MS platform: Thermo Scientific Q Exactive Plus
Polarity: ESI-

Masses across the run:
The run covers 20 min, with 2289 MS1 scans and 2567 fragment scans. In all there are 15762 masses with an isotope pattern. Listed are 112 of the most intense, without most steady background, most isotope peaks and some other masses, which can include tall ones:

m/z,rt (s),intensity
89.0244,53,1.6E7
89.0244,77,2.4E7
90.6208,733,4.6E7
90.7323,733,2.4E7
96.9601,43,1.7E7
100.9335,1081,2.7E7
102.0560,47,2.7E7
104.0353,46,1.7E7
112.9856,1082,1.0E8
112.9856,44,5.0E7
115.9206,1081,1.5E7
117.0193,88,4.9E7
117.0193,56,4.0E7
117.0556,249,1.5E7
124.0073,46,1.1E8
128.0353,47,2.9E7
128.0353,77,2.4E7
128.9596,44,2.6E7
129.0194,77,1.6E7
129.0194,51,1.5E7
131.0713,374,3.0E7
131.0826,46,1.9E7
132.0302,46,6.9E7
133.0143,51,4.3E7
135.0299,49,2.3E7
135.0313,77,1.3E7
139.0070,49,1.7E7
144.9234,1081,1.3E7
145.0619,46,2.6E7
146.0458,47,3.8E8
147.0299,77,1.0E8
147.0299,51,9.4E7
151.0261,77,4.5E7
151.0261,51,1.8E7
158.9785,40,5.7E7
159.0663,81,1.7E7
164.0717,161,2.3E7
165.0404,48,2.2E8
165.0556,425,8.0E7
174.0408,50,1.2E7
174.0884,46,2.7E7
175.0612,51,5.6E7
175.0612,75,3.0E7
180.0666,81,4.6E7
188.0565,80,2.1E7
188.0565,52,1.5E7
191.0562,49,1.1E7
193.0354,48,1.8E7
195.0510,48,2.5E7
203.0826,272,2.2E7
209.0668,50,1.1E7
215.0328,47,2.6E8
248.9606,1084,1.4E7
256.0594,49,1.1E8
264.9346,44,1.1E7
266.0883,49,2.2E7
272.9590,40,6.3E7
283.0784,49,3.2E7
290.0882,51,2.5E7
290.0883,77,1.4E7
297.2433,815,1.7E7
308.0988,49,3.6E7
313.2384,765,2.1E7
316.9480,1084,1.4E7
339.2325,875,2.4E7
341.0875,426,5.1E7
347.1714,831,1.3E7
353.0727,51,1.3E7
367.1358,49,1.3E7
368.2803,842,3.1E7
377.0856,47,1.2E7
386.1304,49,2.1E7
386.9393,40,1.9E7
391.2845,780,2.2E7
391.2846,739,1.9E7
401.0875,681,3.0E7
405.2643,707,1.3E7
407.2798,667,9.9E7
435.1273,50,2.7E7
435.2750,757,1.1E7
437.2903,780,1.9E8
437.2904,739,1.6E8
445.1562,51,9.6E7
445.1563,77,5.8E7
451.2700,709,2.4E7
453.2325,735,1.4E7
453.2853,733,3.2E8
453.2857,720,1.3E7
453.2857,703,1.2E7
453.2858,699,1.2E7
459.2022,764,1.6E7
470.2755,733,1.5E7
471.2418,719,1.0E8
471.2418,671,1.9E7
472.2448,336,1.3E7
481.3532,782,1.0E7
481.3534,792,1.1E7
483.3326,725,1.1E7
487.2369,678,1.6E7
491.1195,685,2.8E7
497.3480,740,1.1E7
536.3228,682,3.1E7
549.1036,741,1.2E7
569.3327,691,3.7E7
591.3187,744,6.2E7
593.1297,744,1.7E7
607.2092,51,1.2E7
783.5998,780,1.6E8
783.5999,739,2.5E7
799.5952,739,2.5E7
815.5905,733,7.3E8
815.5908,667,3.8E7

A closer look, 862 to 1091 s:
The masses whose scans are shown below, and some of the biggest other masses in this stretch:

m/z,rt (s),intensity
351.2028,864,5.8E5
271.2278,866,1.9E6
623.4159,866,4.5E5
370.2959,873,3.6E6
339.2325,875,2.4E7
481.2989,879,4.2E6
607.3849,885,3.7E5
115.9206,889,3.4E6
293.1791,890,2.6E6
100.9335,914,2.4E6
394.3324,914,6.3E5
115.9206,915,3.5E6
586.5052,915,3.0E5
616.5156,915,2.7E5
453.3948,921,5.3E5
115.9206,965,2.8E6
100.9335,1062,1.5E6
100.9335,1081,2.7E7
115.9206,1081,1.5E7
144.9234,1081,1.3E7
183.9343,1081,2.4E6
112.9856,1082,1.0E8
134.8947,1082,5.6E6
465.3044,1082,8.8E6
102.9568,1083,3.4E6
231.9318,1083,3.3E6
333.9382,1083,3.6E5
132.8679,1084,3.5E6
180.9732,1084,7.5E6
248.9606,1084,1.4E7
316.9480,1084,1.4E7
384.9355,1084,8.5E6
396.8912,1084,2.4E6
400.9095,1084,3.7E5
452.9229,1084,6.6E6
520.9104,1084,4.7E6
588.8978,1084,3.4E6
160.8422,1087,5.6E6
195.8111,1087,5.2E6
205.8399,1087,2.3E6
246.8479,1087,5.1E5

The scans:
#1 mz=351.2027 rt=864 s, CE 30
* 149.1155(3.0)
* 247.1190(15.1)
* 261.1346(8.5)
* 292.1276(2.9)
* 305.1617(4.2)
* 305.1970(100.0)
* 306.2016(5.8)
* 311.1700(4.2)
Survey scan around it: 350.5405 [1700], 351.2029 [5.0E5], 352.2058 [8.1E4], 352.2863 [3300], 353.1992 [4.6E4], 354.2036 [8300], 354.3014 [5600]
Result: The ion is best explained as C16H31O8-.
Peaks: 247.1190: C11H19O6- | 261.1346: C12H21O6- loss of C4H10O2 | 305.1970: C15H29O6- loss of CH2O2 | 311.1700: C13H27O8- loss of C3H4

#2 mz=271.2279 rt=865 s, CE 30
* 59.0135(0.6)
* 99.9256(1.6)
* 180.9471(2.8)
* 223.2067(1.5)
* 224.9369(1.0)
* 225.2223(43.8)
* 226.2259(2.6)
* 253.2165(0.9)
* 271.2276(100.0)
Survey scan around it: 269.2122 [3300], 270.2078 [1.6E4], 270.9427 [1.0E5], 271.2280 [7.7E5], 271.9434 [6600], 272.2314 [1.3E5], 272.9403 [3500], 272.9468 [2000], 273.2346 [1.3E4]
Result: Composition C16H31O3-; not identified further. Estimated probability 1.00.
Peaks: 225.2223: C15H29O- loss of CH2O2 | 271.2276: precursor

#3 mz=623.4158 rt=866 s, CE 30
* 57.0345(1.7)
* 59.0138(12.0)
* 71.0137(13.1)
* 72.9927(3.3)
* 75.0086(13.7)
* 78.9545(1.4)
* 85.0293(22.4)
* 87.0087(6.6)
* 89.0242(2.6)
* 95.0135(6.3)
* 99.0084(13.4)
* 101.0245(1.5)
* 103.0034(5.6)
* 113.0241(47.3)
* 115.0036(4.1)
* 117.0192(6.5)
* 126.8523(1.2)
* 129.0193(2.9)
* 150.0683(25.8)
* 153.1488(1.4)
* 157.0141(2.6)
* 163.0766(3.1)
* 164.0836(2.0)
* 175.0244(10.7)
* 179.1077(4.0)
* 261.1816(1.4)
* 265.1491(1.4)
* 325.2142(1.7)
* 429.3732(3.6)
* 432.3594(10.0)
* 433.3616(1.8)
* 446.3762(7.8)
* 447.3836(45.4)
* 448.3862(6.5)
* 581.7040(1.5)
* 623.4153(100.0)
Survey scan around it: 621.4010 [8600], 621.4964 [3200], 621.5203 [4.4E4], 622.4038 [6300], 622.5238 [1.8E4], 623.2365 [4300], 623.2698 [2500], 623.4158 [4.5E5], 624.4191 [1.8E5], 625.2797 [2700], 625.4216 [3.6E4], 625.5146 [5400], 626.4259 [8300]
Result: Composition C35H59O9-; not identified further. Estimated probability 0.99.
Peaks: 59.0138: C2H3O2- | 71.0137: C3H3O2- | 72.9927: C2HO3- | 75.0086: C2H3O3- | 85.0293: C4H5O2- | 87.0087: C3H3O3- | 89.0242: C3H5O3- | 95.0135: C5H3O2- | 99.0084: C4H3O3- | 103.0034: C3H3O4- | 113.0241: C5H5O3- | 115.0036: C4H3O4- | 117.0192: C4H5O4- | 129.0193: C5H5O4- | 150.0683: C9H10O2-• | 157.0141: C6H5O5- | 163.0766: C10H11O2- | 175.0244: C6H7O6- | 179.1077: C11H15O2- | 429.3732: C29H49O2- | 432.3594: C28H48O3-• | 446.3762: C29H50O3-• | 447.3836: C29H51O3- | 623.4153: precursor

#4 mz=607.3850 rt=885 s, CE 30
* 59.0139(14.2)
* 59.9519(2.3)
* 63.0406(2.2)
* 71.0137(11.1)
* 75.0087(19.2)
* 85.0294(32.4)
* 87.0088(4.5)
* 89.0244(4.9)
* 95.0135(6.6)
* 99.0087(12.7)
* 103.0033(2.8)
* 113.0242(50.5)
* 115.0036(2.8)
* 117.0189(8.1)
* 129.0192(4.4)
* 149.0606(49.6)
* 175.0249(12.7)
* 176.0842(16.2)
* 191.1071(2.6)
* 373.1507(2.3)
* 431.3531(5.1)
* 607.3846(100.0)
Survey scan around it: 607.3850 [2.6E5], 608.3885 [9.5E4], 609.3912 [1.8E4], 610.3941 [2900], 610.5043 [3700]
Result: C34H55O9-; most likely C34H56O9 as [M-H]-. No structure assigned. Estimated probability 0.99.
Peaks: 59.0139: C2H3O2- | 71.0137: C3H3O2- | 75.0087: C2H3O3- | 85.0294: C4H5O2- | 87.0088: C3H3O3- | 89.0244: C3H5O3- | 95.0135: C5H3O2- | 99.0087: C4H3O3- | 103.0033: C3H3O4- | 113.0242: C5H5O3- | 115.0036: C4H3O4- | 117.0189: C4H5O4- | 129.0192: C5H5O4- | 149.0606: C9H9O2- | 175.0249: C6H7O6- | 176.0842: C11H12O2-• | 191.1071: C12H15O2- | 373.1507: C17H25O9- | 431.3531: C28H47O3- | 607.3846: precursor

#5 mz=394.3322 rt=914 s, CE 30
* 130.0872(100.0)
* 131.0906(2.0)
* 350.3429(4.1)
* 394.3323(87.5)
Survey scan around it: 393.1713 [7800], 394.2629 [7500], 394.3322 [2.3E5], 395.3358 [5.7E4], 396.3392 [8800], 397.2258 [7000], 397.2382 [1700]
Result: C24H44NO3-; most likely C24H45NO3 as [M-H]-. No structure assigned. Estimated probability 0.99.
Peaks: 130.0872: C6H12NO2- | 350.3429: C23H44NO- loss of CO2 | 394.3323: precursor

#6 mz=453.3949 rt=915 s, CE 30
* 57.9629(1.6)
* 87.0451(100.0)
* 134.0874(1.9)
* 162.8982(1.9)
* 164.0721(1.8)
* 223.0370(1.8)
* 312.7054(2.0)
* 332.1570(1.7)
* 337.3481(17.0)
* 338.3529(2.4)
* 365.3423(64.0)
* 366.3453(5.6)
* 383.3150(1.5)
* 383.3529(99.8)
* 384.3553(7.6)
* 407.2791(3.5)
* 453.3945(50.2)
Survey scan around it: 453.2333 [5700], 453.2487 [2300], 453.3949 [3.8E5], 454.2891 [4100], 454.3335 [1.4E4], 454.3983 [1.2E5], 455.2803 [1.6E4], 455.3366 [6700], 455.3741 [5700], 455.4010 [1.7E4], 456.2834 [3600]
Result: Composition C28H53O4-; not identified further. Estimated probability 1.00. Likely class: Fatty Acyls.
Peaks: 87.0451: C4H7O2- | 337.3481: C23H45O- | 365.3423: C24H45O2- loss of C4H8O2 | 383.3529: C24H47O3- loss of C4H6O | 453.3945: precursor

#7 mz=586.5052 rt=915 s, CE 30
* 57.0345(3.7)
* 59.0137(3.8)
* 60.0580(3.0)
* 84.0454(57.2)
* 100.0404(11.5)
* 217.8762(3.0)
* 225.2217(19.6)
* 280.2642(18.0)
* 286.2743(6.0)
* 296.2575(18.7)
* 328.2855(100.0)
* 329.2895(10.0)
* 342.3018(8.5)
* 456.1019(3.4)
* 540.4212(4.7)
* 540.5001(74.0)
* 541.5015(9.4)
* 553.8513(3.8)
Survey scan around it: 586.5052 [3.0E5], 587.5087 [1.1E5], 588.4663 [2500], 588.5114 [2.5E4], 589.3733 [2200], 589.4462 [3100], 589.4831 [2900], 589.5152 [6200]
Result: Composition C34H68NO6-; not identified further. Estimated probability 1.00. Likely class: Sphingolipids.
Peaks: 84.0454: C4H6NO- | 100.0404: C4H6NO2- | 225.2217: C15H29O- | 280.2642: C18H34NO- | 286.2743: C17H36NO2- | 328.2855: C19H38NO3- | 342.3018: C20H40NO3- | 540.5001: C33H66NO4- loss of CH2O2

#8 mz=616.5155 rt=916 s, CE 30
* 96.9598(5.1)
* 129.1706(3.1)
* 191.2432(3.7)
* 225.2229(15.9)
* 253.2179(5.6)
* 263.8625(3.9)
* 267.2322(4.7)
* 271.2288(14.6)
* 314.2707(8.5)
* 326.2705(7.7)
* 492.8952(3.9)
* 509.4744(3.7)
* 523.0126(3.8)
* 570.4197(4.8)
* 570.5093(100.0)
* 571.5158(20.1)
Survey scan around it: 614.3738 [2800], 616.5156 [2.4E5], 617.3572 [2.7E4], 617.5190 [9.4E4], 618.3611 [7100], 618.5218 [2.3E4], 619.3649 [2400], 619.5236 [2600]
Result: Composition C35H70NO7-; not identified further. Estimated probability 1.00. Likely class: Sphingolipids.
Peaks: 225.2229: C15H29O- | 253.2179: C16H29O2- | 267.2322: C17H31O2- | 314.2707: C18H36NO3- | 326.2705: C19H36NO3- | 570.5093: C34H68NO5- loss of CH2O2

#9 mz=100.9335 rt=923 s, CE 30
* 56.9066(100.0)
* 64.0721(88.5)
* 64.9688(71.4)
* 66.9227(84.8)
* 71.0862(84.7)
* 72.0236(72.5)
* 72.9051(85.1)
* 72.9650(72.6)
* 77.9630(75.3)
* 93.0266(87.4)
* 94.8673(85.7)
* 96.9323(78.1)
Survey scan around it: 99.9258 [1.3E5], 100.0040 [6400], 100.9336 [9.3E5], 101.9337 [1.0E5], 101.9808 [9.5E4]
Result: Reads as inorganic or metal-containing ion. Estimated probability 0.65.

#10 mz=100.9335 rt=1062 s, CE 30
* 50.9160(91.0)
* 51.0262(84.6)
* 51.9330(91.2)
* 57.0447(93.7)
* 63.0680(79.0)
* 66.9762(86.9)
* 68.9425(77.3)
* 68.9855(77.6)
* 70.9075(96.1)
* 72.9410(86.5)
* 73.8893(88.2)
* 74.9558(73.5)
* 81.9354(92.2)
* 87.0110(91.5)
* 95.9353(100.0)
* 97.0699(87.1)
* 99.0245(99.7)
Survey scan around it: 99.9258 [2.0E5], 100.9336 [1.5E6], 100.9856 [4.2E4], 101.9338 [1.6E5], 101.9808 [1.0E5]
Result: Reads as inorganic or metal-containing ion. Estimated probability 0.65.

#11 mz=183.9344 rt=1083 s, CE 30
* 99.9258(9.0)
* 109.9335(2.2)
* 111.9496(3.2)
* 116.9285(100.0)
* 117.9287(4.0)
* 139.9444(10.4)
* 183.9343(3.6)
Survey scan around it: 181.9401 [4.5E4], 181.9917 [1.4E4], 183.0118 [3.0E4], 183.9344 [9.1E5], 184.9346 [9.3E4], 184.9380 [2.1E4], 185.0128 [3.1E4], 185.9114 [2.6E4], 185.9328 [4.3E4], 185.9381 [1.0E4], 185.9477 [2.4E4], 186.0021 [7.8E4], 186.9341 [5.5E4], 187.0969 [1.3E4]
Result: Reads as inorganic or metal-containing ion. Estimated probability 0.80.

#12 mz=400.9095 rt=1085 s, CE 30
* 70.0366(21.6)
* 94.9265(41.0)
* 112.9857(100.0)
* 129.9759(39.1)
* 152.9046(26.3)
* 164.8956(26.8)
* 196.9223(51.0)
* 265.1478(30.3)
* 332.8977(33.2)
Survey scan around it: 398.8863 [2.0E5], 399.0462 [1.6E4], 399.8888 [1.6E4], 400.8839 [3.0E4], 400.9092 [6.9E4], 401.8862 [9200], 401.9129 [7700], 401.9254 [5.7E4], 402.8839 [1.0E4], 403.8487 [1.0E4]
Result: Reads as inorganic or metal-containing ion. Estimated probability 0.65.

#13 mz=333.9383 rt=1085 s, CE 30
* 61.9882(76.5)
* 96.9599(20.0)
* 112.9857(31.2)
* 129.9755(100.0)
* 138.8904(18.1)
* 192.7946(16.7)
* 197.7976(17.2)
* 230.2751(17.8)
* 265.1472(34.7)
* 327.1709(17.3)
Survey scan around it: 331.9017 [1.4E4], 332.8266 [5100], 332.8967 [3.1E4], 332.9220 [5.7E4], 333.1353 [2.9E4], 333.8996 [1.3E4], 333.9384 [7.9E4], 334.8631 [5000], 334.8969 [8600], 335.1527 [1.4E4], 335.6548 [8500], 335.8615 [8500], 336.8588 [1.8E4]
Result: Probably not a sample metabolite as such: salt cluster ion, C4H4NO11Na4-. Estimated probability 0.94.

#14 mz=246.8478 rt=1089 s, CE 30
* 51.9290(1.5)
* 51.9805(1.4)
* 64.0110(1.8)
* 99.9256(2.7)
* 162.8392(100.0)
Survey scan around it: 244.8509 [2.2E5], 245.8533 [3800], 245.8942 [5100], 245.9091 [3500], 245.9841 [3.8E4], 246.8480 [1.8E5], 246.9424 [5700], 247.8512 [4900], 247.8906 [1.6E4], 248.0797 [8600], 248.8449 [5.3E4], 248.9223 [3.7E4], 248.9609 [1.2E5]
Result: Reads as inorganic or metal-containing ion. Estimated probability 0.65.

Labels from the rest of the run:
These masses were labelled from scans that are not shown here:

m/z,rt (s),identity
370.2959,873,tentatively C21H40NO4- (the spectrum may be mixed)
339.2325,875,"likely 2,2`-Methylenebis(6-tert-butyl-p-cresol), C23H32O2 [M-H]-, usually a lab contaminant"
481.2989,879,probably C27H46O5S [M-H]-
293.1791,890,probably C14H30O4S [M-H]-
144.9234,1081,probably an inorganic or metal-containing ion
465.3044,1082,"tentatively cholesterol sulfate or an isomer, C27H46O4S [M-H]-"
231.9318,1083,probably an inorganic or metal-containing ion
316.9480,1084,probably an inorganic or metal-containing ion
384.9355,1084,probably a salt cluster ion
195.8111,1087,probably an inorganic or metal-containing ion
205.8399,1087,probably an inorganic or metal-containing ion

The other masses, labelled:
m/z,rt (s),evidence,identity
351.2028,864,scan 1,C16H31O8-
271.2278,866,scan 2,C16H31O3-
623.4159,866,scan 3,C35H59O9-
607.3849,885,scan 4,probably C34H56O9 [M-H]-
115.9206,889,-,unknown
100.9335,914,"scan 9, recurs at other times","probably an inorganic or metal-containing ion (perhaps background, or a peak's tail)"
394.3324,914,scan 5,probably C24H45NO3 [M-H]-
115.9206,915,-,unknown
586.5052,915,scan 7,C34H68NO6-
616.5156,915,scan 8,C35H70NO7-
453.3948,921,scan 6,C28H53O4-
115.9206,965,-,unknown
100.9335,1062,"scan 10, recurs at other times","probably an inorganic or metal-containing ion (perhaps background, or a peak's tail)"
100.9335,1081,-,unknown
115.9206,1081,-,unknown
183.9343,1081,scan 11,probably an inorganic or metal-containing ion
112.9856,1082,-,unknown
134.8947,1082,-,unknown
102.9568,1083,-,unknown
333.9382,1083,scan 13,probably a salt cluster ion
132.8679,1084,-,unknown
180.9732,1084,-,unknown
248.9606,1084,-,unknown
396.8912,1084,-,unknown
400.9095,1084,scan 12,probably an inorganic or metal-containing ion
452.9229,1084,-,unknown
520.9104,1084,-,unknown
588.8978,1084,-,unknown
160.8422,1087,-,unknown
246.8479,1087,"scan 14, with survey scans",probably an isotope peak of 244.8508